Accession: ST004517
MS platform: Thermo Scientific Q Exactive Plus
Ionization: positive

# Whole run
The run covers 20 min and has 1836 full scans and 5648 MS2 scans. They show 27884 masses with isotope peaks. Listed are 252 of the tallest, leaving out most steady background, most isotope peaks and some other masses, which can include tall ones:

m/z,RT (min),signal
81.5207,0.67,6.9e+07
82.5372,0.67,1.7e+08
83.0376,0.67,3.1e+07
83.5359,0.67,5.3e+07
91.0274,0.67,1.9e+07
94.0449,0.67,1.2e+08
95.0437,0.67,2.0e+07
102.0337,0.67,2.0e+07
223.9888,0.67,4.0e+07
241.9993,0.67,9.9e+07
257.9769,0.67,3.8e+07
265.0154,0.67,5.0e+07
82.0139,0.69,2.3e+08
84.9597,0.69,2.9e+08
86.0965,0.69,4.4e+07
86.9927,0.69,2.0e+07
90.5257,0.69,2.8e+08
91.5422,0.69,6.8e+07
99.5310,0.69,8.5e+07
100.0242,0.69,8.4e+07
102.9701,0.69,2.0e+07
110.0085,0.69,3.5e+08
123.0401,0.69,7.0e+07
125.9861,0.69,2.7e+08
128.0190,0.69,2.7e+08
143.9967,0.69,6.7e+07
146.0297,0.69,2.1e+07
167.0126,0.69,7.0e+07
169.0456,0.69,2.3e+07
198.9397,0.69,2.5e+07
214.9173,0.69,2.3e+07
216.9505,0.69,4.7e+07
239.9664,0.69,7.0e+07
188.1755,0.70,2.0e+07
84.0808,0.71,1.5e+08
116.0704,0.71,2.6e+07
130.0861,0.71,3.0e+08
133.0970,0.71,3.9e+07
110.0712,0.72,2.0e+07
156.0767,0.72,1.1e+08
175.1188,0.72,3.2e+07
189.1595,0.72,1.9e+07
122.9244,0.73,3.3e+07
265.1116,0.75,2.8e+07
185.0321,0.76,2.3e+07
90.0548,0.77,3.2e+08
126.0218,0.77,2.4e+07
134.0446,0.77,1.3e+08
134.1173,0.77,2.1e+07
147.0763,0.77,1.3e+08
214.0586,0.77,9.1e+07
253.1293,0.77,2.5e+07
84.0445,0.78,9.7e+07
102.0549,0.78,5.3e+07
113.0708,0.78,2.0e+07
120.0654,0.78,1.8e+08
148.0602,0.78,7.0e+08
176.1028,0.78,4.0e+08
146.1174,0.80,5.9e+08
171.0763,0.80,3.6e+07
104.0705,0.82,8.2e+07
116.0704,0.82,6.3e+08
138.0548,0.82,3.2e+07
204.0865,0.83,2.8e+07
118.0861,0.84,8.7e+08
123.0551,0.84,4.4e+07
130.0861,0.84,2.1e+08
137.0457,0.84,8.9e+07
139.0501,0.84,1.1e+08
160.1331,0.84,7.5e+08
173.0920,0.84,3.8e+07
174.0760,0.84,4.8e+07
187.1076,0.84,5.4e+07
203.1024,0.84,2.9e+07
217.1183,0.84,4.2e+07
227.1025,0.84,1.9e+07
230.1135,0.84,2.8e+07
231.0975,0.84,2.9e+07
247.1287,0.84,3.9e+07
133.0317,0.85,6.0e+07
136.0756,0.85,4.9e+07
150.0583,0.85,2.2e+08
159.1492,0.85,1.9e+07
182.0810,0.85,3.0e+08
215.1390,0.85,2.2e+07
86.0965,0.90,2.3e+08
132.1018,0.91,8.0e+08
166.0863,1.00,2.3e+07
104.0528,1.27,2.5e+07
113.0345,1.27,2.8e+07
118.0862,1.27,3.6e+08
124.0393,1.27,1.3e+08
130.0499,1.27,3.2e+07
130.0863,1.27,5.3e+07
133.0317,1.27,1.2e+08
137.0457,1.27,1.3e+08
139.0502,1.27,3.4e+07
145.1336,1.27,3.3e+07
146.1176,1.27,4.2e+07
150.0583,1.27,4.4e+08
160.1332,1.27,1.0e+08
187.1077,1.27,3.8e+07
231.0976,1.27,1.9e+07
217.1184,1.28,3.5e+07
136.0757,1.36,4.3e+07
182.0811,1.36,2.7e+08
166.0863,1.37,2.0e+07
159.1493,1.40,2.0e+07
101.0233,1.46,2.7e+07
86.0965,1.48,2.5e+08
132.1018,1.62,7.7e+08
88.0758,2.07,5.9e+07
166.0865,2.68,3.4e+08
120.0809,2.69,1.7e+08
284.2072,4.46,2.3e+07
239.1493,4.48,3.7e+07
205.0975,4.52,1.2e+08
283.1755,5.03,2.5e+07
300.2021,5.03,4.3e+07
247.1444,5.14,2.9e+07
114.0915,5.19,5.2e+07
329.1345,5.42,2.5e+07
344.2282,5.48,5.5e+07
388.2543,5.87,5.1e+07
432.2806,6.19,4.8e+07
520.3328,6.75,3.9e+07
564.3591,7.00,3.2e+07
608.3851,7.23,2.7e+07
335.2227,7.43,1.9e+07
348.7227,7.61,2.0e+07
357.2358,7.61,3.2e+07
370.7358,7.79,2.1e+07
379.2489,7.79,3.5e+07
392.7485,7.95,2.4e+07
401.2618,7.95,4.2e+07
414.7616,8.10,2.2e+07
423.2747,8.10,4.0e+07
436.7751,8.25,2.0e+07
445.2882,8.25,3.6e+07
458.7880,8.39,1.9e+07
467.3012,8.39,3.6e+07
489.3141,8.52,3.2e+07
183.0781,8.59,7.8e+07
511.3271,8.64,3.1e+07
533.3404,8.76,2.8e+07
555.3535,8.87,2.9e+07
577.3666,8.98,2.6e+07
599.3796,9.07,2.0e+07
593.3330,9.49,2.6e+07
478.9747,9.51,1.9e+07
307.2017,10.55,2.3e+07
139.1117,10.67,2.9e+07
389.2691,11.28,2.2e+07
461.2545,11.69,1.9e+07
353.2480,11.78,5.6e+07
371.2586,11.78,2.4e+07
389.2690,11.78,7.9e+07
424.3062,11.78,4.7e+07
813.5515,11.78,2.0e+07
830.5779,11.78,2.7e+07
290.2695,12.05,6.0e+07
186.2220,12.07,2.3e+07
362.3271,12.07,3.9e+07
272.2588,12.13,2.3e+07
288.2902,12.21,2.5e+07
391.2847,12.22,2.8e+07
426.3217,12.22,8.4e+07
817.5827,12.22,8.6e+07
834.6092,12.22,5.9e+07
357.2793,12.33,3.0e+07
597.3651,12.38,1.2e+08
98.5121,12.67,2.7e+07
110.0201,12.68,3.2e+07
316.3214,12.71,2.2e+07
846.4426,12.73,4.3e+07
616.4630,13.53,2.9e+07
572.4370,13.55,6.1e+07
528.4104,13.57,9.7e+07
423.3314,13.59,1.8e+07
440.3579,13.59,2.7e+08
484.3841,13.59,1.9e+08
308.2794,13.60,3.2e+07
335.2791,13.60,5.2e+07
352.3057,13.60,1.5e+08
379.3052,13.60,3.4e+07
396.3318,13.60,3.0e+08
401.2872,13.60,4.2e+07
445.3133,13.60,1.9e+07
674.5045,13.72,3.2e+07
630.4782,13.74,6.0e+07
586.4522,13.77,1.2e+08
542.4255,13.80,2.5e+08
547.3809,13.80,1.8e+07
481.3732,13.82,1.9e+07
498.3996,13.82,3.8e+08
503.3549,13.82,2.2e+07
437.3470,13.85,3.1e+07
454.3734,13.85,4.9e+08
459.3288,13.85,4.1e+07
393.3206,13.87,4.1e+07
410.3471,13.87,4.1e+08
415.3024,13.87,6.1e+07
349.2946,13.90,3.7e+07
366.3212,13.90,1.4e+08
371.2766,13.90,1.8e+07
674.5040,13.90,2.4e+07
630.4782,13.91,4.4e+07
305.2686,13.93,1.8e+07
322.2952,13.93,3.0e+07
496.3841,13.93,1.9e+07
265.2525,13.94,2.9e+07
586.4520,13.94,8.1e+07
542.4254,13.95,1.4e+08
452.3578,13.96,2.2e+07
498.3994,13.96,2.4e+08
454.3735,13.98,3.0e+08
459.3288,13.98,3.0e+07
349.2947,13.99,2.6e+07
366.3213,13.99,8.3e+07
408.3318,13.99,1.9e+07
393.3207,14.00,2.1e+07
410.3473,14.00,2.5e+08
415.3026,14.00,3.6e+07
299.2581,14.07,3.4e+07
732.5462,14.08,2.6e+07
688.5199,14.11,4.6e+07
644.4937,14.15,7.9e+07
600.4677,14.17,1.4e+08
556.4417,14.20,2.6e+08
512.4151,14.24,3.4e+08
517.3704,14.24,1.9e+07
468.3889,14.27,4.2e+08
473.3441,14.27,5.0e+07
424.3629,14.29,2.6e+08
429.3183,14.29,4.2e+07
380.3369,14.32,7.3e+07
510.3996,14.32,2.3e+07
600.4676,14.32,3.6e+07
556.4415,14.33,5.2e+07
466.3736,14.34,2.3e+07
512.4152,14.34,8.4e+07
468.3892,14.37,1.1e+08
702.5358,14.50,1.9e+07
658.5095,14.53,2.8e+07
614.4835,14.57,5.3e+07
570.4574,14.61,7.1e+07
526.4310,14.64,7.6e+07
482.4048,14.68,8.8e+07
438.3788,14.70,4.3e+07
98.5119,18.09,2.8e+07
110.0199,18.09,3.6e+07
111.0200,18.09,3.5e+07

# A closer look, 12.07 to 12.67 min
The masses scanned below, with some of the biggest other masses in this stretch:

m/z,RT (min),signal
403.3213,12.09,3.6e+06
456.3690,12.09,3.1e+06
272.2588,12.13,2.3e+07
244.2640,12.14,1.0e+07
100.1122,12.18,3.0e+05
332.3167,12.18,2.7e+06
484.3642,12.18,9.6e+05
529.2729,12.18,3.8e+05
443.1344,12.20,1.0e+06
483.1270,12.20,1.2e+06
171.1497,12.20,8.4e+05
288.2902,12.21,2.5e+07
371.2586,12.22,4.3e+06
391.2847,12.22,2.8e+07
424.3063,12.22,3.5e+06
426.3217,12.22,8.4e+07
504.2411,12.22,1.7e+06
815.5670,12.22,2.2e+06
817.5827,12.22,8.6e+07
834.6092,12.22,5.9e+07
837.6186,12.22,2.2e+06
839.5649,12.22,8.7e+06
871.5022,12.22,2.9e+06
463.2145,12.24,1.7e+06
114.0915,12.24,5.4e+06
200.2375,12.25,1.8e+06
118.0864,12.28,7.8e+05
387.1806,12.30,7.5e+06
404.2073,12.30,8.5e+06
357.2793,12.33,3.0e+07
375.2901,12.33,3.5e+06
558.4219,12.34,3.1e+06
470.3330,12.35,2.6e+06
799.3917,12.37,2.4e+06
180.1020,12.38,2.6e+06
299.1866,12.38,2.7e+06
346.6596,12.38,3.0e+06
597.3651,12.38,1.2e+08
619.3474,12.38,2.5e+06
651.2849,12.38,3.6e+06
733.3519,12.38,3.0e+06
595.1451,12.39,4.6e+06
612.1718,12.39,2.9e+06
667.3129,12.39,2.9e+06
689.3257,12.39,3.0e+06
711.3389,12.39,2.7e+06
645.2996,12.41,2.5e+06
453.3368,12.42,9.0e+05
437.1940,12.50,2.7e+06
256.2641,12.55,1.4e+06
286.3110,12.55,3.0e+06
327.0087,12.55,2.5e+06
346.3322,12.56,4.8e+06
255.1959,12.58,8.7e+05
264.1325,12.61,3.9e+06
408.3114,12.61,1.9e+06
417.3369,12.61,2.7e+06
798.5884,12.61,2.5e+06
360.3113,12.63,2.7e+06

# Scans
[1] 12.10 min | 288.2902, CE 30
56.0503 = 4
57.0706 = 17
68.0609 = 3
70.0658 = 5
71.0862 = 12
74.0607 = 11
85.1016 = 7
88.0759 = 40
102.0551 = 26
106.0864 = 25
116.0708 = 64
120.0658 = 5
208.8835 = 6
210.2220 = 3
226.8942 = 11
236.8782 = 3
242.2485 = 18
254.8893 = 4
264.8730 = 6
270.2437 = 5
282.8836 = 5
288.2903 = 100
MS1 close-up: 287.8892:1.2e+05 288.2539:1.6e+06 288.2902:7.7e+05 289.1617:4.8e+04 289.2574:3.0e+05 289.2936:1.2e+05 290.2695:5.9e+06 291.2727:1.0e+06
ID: Ion formula C17H38NO2+; adduct and structure open. (p = 1.00) The spectrum may be mixed.
Peaks:
  57.0706: C4H9+
  71.0862: C5H11+
  85.1016: C6H13+
  210.2220: C14H28N+
  242.2485: C15H32NO+ (loss of C2H6O)
  288.2903: C17H38NO2+ precursor

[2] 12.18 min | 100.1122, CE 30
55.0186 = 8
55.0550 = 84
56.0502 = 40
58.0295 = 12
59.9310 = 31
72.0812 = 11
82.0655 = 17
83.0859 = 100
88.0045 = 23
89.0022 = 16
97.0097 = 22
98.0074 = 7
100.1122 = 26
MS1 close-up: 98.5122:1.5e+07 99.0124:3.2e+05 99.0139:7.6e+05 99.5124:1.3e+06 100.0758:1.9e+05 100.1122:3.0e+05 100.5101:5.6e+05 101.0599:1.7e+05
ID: Likely formula C6H13N ([M+H]+, ion C6H14N+). A better scan would help confirm this. (p = 0.82) The spectrum may be mixed.
Peaks:
  55.0550: C4H7+ (loss of C2H7N)
  56.0502: C3H6N+ (loss of C3H8)
  72.0812: C4H10N+ (loss of C2H4)
  83.0859: C6H11+ (loss of NH3)
  100.1122: C6H14N+ precursor
Structure candidates for C6H13N [M+H]+, most likely first:
  Cyclohexylamine, NC1CCCCC1: 0.11
  2,2,3,3-tetramethylaziridine, CC1(C)NC1(C)C: 0.03
  something else: 0.86

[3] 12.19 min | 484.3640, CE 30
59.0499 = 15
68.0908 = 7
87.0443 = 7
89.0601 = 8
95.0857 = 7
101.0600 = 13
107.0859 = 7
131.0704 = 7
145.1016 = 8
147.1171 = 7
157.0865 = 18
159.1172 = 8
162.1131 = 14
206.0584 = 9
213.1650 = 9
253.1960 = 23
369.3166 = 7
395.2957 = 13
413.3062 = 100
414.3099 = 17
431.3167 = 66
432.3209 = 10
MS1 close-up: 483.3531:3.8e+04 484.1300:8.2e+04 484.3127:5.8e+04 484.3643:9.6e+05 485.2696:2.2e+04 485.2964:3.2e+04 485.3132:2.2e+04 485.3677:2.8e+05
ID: Likely CC(CCC(O)C(C)C(=O)O)C1CCC2C3C(O)CC4CC(O)CCC4(C)C3CC(O)C12C or a close isomer (C27H46O6, [M+NH4]+). (p = 0.84). Class: Steroids and steroid derivatives.
Peaks:
  59.0499: C3H7O+
  87.0443: C4H7O2+
  95.0857: C7H11+
  101.0600: C5H9O2+
  107.0859: C8H11+
  131.0704: C6H11O3+
  145.1016: C11H13+
  147.1171: C11H15+
  157.0865: C8H13O3+
  159.1172: C12H15+
  162.1131: C7H16NO3+
  213.1650: C16H21+
  253.1960: C19H25+
  369.3166: C26H41O+
  395.2957: C27H39O2+
  413.3062: C27H41O3+
  431.3167: C27H43O4+ (loss of 2 H2O + NH3)
Structure candidates for C27H46O6 [M+NH4]+, most likely first:
  CC(CCC(O)C(C)C(=O)O)C1CCC2C3C(O)CC4CC(O)CCC4(C)C3CC(O)C12C: 0.30
  CC(CCC(O)C(C)C(=O)O)C1C(O)CC2C3C(O)CC4CC(O)CCC4(C)C3CCC21C: 0.06
  CCC1C(O)C2C(CC(O)C3(C)C(C(C)CC(CO)C(=O)O)CCC23)C2(C)CCC(O)CC12: 0.04
  CC(CCC(O)C(C)C(=O)O)C1CCC2C3CC(O)C4CC(O)CCC4(C)C3CC(O)C12C: 0.03
  something else: 0.57

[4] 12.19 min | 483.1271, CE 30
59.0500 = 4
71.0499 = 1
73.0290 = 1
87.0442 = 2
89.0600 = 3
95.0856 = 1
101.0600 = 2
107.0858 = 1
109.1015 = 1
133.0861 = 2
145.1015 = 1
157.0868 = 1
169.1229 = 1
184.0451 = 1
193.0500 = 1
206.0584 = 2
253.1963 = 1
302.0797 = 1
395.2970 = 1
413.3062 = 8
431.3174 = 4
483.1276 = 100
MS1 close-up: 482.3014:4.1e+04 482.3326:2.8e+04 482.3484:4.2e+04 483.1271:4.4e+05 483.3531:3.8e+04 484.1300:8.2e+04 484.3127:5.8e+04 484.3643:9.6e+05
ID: Likely formula C23H24O10 ([M+Na]+, ion C23H24NaO10+). (p = 0.92). Class: Carboxylic acids and derivatives. Another ion of the same compound would help confirm this.
Peaks:
  59.0500: C3H7O+
  71.0499: C4H7O+
  73.0290: C3H5O2+
  87.0442: C4H7O2+
  89.0600: C4H9O2+
  95.0856: C7H11+
  101.0600: C5H9O2+
  107.0858: C8H11+
  109.1015: C8H13+
  133.0861: C6H13O3+
  145.1015: C11H13+
  157.0868: C8H13O3+
  169.1229: C10H17O2+
  193.0500: C10H9O4+
  206.0584: C11H10O4+•
  302.0797: C16H14O6+•
  483.1276: C23H24NaO10+ precursor

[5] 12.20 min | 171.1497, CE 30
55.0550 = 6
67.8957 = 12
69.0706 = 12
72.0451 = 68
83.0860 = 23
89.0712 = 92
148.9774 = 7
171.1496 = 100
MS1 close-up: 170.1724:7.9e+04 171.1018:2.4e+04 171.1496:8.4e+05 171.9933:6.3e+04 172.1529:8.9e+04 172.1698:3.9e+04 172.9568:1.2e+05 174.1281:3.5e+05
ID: Likely formula C9H18N2O ([M+H]+, ion C9H19N2O+). (p = 0.89).
Peaks:
  55.0550: C4H7+
  69.0706: C5H9+
  72.0451: C3H6NO+ (loss of C6H13N)
  83.0860: C6H11+ (loss of C3H8N2O)
  89.0712: C3H9N2O+ (loss of C6H10)
  171.1496: C9H19N2O+ precursor
Structure candidates for C9H18N2O [M+H]+, most likely first:
  3-Cyclohexyl-1,1-dimethylurea, CN(C)C(=O)NC1CCCCC1: 0.27
  something else: 0.73

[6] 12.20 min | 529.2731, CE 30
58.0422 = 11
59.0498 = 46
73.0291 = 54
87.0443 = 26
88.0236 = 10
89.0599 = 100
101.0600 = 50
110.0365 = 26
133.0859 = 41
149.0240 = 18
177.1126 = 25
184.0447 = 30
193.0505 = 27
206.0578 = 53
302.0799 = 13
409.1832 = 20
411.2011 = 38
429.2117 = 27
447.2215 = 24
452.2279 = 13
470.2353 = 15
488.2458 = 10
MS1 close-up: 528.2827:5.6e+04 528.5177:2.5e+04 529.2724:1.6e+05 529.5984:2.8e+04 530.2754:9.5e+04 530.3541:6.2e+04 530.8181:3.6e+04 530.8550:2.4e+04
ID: Small ions: 133.0859 C6H13O3+, 101.0600 C5H9O2+, 89.0599 C4H9O2+, 87.0443 C4H7O2+, 73.0291 C3H5O2+, 59.0498 C3H7O+.

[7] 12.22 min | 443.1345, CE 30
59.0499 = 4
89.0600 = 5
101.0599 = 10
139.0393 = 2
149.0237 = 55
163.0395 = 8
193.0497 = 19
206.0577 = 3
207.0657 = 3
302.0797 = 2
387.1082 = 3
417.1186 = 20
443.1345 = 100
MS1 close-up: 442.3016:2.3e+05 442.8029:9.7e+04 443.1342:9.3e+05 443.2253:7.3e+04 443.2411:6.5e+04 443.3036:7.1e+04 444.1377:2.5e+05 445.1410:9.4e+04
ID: Ion formula C23H23O9+; adduct and structure open. Another ion of the same compound would help confirm this. (p = 0.97).
Peaks:
  59.0499: C3H7O+
  89.0600: C4H9O2+
  101.0599: C5H9O2+
  139.0393: C7H7O3+
  149.0237: C8H5O3+
  163.0395: C9H7O3+
  193.0497: C10H9O4+
  207.0657: C11H11O4+
  387.1082: C20H19O8+ (loss of C3H4O)
  417.1186: C21H21O9+ (loss of C2H2)
  443.1345: C23H23O9+ precursor

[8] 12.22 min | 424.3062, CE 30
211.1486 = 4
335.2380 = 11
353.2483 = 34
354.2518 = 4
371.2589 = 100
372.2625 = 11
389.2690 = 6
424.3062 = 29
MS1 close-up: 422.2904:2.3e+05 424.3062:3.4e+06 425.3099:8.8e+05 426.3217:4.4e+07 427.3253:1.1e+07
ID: Likely 3-Dehydrocholic acid, CC(CCC(=O)O)C1CCC2C3C(O)CC4CC(=O)CCC4(C)C3CC(O)C12C or a close isomer (C24H38O5, [M+NH4]+). (p = 0.88). Class: Steroids and steroid derivatives.
Peaks:
  211.1486: C16H19+
  335.2380: C24H31O+
  353.2483: C24H33O2+
  371.2589: C24H35O3+ (loss of 2 H2O + NH3)
  389.2690: C24H37O4+ (loss of H2O + NH3)
  424.3062: C24H42NO5+ precursor
Structure candidates for C24H38O5 [M+NH4]+, most likely first:
  3-Dehydrocholic acid, CC(CCC(=O)O)C1CCC2C3C(O)CC4CC(=O)CCC4(C)C3CC(O)C12C: 0.20
  something else: 0.80

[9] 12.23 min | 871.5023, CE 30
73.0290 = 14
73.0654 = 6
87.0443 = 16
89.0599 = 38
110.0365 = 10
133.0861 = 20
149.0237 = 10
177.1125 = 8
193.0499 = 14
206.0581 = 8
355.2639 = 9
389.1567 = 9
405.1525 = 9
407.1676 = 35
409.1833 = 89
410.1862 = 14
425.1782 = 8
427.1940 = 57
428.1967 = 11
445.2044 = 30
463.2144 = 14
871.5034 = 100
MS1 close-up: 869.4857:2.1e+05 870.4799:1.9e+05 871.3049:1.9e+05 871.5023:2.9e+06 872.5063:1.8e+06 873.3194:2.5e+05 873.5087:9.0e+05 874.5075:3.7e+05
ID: Small ions: 133.0861 C6H13O3+, 89.0599 C4H9O2+, 87.0443 C4H7O2+, 73.0654 C4H9O+, 73.0290 C3H5O2+.

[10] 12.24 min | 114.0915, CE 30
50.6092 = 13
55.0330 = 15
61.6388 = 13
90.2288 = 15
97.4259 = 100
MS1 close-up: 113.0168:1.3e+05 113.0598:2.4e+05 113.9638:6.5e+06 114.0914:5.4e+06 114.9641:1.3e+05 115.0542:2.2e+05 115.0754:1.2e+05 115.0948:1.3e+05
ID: Tentative composition C6H12NO+. A better scan would help confirm this. Some main peaks are unassigned, so the spectrum may be mixed. The spectrum may be mixed.

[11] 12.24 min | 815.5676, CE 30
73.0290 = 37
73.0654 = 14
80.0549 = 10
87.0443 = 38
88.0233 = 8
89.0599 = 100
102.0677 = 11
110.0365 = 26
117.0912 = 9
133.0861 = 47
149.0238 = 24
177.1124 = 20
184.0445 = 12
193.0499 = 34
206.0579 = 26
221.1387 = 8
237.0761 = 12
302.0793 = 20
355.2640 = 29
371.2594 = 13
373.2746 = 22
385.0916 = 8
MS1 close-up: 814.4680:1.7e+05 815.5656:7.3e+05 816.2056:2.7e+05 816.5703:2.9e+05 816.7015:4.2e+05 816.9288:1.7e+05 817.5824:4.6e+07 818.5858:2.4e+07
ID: Small ions: 133.0861 C6H13O3+, 117.0912 C6H13O2+, 89.0599 C4H9O2+, 87.0443 C4H7O2+, 73.0654 C4H9O+, 73.0290 C3H5O2+.

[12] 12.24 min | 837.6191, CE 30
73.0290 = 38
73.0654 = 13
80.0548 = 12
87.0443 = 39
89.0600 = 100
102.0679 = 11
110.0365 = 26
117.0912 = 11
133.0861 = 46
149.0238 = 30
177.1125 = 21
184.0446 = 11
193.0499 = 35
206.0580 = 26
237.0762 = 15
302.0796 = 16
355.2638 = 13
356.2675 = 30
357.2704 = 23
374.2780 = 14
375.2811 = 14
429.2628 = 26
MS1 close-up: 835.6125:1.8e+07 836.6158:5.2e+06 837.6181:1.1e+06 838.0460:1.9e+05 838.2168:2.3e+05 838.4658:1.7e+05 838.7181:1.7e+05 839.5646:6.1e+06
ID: Small ions: 133.0861 C6H13O3+, 117.0912 C6H13O2+, 89.0600 C4H9O2+, 87.0443 C4H7O2+, 73.0654 C4H9O+, 73.0290 C3H5O2+.

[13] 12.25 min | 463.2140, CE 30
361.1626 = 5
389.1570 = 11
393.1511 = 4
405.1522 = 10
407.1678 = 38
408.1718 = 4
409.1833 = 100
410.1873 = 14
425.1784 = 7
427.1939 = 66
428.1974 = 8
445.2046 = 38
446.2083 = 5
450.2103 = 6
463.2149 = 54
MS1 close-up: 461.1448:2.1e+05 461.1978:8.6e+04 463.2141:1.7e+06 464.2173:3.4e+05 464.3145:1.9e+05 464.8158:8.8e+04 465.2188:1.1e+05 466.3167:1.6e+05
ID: Losses from the precursor: H2O to 445.2046, 2 H2O to 427.1939, 3 H2O to 409.1833.

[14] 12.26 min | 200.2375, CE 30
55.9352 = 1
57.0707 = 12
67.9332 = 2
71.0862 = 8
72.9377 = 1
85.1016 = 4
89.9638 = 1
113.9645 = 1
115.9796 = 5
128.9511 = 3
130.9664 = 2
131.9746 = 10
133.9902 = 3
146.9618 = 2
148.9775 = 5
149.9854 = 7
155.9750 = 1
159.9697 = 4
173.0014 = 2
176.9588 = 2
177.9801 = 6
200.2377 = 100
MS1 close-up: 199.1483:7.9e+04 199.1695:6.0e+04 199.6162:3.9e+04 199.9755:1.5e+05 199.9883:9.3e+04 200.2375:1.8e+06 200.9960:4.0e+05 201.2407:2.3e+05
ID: Ion formula C13H30N+; adduct and structure open.

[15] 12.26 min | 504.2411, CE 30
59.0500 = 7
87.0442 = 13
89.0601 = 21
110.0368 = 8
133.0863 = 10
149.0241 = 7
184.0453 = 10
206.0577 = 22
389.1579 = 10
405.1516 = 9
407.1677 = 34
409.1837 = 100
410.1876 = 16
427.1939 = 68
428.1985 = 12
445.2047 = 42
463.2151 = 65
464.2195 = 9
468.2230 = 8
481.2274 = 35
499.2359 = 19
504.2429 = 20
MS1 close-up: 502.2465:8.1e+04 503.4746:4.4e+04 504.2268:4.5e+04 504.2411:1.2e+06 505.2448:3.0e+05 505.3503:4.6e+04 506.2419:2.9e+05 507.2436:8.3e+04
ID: Small ions: 133.0863 C6H13O3+, 89.0601 C4H9O2+, 87.0442 C4H7O2+.

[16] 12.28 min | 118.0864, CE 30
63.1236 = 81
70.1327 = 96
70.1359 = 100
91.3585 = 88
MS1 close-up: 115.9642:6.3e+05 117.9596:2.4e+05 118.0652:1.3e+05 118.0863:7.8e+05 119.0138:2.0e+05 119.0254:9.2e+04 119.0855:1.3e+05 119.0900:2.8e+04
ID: Tentative composition C5H12NO2+. A better scan would help confirm this. Some main peaks are unassigned, so the spectrum may be mixed.

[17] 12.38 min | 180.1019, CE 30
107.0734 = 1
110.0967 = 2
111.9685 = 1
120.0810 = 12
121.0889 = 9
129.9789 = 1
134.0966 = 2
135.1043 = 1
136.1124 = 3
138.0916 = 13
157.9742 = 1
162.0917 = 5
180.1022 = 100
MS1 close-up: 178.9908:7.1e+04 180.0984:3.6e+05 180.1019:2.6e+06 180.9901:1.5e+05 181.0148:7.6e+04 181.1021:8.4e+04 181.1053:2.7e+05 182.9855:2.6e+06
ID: Ion formula C10H14NO2+; adduct and structure open. (p = 0.99).
Peaks:
  110.0967: C7H12N+ (loss of C3H2O2)
  120.0810: C8H10N+ (loss of C2H4O2)
  121.0889: C8H11N+•
  134.0966: C9H12N+ (loss of CH2O2)
  136.1124: C9H14N+ (loss of CO2)
  138.0916: C8H12NO+ (loss of C2H2O)
  162.0917: C10H12NO+ (loss of H2O)
  180.1022: C10H14NO2+ precursor

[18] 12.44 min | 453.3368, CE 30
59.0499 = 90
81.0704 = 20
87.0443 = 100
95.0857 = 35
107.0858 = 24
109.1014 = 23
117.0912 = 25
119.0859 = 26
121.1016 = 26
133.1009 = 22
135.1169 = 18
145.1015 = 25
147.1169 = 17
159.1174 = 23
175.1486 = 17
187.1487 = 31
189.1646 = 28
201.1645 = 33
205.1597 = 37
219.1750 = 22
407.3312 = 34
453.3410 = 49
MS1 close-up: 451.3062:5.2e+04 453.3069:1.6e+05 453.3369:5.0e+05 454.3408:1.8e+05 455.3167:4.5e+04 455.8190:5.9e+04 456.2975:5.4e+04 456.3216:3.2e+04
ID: Ion formula C30H45O3+; adduct and structure open. (p = 1.00). Class: Prenol lipids.
Peaks:
  59.0499: C3H7O+
  81.0704: C6H9+
  87.0443: C4H7O2+
  95.0857: C7H11+
  107.0858: C8H11+
  109.1014: C8H13+
  117.0912: C6H13O2+
  119.0859: C9H11+
  121.1016: C9H13+
  133.1009: C10H13+
  135.1169: C10H15+
  145.1015: C11H13+
  147.1169: C11H15+
  159.1174: C12H15+
  175.1486: C13H19+
  187.1487: C14H19+
  189.1646: C14H21+
  201.1645: C15H21+
  205.1597: C14H21O+
  219.1750: C15H23O+
  407.3312: C29H43O+ (loss of CH2O2)
  453.3410: C30H45O3+ precursor

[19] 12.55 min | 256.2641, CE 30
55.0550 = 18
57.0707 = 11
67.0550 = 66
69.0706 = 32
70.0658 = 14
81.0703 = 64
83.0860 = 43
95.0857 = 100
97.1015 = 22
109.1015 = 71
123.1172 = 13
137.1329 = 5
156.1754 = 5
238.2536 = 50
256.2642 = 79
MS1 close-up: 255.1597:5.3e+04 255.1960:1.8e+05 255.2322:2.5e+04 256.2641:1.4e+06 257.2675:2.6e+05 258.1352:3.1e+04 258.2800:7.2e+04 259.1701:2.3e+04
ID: Ion formula C16H34NO+; adduct and structure open. (p = 1.00).
Peaks:
  55.0550: C4H7+
  57.0707: C4H9+
  67.0550: C5H7+
  69.0706: C5H9+
  70.0658: C4H8N+
  81.0703: C6H9+
  83.0860: C6H11+
  95.0857: C7H11+
  97.1015: C7H13+
  109.1015: C8H13+
  123.1172: C9H15+
  137.1329: C10H17+
  156.1754: C10H22N+
  238.2536: C16H32N+ (loss of H2O)
  256.2642: C16H34NO+ precursor

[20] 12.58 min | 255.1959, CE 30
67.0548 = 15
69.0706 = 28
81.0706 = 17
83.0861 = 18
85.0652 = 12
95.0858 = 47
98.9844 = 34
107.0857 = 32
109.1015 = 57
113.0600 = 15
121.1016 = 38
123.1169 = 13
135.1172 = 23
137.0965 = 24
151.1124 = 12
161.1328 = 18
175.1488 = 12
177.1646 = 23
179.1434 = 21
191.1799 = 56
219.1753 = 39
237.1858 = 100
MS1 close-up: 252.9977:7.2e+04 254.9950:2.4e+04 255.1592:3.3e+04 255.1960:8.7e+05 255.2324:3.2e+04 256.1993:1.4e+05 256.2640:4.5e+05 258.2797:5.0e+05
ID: Ion formula C15H27O3+; adduct and structure open. (p = 1.00).
Peaks:
  67.0548: C5H7+
  69.0706: C5H9+
  81.0706: C6H9+
  83.0861: C6H11+
  85.0652: C5H9O+
  95.0858: C7H11+
  107.0857: C8H11+
  109.1015: C8H13+
  113.0600: C6H9O2+
  121.1016: C9H13+
  123.1169: C9H15+
  135.1172: C10H15+
  137.0965: C9H13O+
  151.1124: C10H15O+
  161.1328: C12H17+
  175.1488: C13H19+
  177.1646: C13H21+ (loss of C2H6O3)
  179.1434: C12H19O+ (loss of C3H8O2)
  191.1799: C14H23+ (loss of CH2O2 + H2O)
  219.1753: C15H23O+ (loss of 2 H2O)
  237.1858: C15H25O2+ (loss of H2O)

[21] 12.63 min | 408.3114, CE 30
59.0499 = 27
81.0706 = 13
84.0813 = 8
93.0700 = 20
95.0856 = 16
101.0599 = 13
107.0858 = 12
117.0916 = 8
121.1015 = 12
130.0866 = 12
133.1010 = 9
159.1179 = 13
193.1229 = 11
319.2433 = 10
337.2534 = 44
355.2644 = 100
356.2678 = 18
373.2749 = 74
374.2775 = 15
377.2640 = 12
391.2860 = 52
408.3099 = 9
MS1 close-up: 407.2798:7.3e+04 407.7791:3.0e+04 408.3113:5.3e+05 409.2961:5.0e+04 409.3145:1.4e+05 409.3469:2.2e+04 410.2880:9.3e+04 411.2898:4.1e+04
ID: Ion formula C24H42NO4+; adduct and structure open. (p = 1.00).
Peaks:
  59.0499: C3H7O+
  81.0706: C6H9+
  93.0700: C7H9+
  95.0856: C7H11+
  101.0599: C5H9O2+
  107.0858: C8H11+
  117.0916: C6H13O2+
  121.1015: C9H13+
  133.1010: C10H13+
  159.1179: C12H15+
  193.1229: C12H17O2+
  319.2433: C24H31+
  337.2534: C24H33O+
  355.2644: C24H35O2+ (loss of 2 H2O + NH3)
  373.2749: C24H37O3+ (loss of H2O + NH3)
  391.2860: C24H39O4+ (loss of NH3)
  408.3099: C24H42NO4+ precursor

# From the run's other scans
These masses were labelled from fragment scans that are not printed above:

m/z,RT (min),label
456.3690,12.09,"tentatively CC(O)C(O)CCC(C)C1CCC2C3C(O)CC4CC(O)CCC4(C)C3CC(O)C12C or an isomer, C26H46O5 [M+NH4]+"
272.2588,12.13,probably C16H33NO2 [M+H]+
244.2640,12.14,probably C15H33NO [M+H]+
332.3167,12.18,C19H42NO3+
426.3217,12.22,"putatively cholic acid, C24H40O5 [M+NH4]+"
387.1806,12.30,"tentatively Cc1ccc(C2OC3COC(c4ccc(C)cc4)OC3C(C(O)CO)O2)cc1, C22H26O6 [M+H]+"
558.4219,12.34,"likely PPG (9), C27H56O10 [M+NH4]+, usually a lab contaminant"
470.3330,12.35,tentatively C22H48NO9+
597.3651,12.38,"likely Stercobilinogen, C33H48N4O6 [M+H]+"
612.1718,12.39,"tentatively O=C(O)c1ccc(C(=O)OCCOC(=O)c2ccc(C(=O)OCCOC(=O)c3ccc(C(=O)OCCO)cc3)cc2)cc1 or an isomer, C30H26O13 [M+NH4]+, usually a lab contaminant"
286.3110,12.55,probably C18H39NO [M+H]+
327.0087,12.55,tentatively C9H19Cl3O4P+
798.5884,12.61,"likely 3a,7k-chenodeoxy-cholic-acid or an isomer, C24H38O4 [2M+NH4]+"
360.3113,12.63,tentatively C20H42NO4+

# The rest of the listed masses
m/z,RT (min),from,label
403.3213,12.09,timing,probably [M+H-2H2O]+ of the molecule that gives 456.3690 (C26H46O5)
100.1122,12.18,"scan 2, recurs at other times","probably C6H13N [M+H]+ (the spectrum may be mixed) (perhaps background, or a peak's tail)"
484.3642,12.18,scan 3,"likely CC(CCC(O)C(C)C(=O)O)C1CCC2C3C(O)CC4CC(O)CCC4(C)C3CC(O)C12C or an isomer, C27H46O6 [M+NH4]+"
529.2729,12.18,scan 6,unlabelled
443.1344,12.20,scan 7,probably C23H23O9+
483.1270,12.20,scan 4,probably C23H24O10 [M+Na]+
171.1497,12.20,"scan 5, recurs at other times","probably C9H18N2O [M+H]+ (perhaps background, or a peak's tail)"
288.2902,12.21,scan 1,C17H38NO2+ (the spectrum may be mixed)
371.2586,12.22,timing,probably [M+H-2H2O]+ of the molecule that gives 424.3063 (likely 3-Dehydrocholic acid or an isomer)
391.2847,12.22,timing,probably [M+H-H2O]+ of the molecule that gives 426.3217 (putatively cholic acid)
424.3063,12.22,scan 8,"likely 3-Dehydrocholic acid or an isomer, C24H38O5 [M+NH4]+"
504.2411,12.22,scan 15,unlabelled
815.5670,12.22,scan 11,unlabelled
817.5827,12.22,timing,probably [2M+H]+ of the molecule that gives 426.3217 (putatively cholic acid)
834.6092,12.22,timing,probably [2M+NH4]+ of the molecule that gives 426.3217 (putatively cholic acid)
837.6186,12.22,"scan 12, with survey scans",probably an isotope peak of 834.6092
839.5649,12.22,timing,probably [2M+Na]+ of the molecule that gives 426.3217 (putatively cholic acid)
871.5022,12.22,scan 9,unlabelled
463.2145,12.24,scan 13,unlabelled
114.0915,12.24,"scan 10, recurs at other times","tentatively C6H12NO+ (the spectrum may be mixed) (perhaps background, or a peak's tail)"
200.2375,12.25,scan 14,probably C13H30N+
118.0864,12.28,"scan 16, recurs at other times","tentatively C5H12NO2+ (the spectrum may be mixed) (perhaps background, or a peak's tail)"
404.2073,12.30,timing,probably [M+NH4]+ of the molecule that gives 387.1806 (C22H26O6)
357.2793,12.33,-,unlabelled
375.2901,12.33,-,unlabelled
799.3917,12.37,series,"probably an ethoxylated polymer, one of a series 44.026 Da apart in neutral mass"
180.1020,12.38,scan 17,C10H14NO2+
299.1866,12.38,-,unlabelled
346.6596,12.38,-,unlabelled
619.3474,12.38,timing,probably [M+Na]+ of the molecule that gives 597.3651 (likely Stercobilinogen)
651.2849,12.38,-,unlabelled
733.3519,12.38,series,"probably an ethoxylated polymer, one of a series 44.026 Da apart in neutral mass"
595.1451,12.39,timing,"probably [M+H]+ of the molecule that gives 612.1718 (C30H26O13), usually a lab contaminant"
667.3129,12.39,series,"probably an ethoxylated polymer, one of a series 44.026 Da apart in neutral mass"
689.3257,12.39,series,"probably an ethoxylated polymer, one of a series 44.026 Da apart in neutral mass"
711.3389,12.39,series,"probably an ethoxylated polymer, one of a series 44.026 Da apart in neutral mass"
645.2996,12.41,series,"probably an ethoxylated polymer, one of a series 44.026 Da apart in neutral mass"
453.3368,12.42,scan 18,C30H45O3+
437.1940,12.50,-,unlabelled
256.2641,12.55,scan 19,C16H34NO+
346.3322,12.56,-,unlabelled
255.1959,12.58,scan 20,C15H27O3+
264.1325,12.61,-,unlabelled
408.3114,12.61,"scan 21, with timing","probably [M+NH4]+ of the molecule that gives 798.5884 (likely 3a,7k-chenodeoxy-cholic-acid or an isomer)"
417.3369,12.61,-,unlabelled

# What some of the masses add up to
- At 12.09 min, 2 masses probably come from one molecule, tentatively CC(O)C(O)CCC(C)C1CCC2C3C(O)CC4CC(O)CCC4(C)C3CC(O)C12C or an isomer (C26H46O5): 456.3690 [M+NH4]+ and 403.3213 [M+H-2H2O]+.
- At 12.22 min, 2 masses probably come from one molecule, likely 3-Dehydrocholic acid or an isomer (C24H38O5): 424.3063 [M+NH4]+ and 371.2586 [M+H-2H2O]+.
- At 12.22 min, 5 masses probably come from one molecule, putatively cholic acid (C24H40O5): 426.3217 [M+NH4]+, 391.2847 [M+H-H2O]+, 817.5827 [2M+H]+, 839.5649 [2M+Na]+ and 834.6092 [2M+NH4]+.
- At 12.30 min, 2 masses probably come from one molecule, tentatively Cc1ccc(C2OC3COC(c4ccc(C)cc4)OC3C(C(O)CO)O2)cc1 (C22H26O6): 387.1806 [M+H]+ and 404.2073 [M+NH4]+.
- At 12.38 min, 2 masses probably come from one molecule, likely Stercobilinogen (C33H48N4O6): 597.3651 [M+H]+ and 619.3474 [M+Na]+.
- At 12.39 min, 2 masses probably come from one molecule, tentatively O=C(O)c1ccc(C(=O)OCCOC(=O)c2ccc(C(=O)OCCOC(=O)c3ccc(C(=O)OCCO)cc3)cc2)cc1 or an isomer (C30H26O13), usually a lab contaminant: 612.1718 [M+NH4]+ and 595.1451 [M+H]+.
- At 12.61 min, 2 masses probably come from one molecule, likely 3a,7k-chenodeoxy-cholic-acid or an isomer (C24H38O4): 798.5884 [2M+NH4]+ and 408.3114 [M+NH4]+.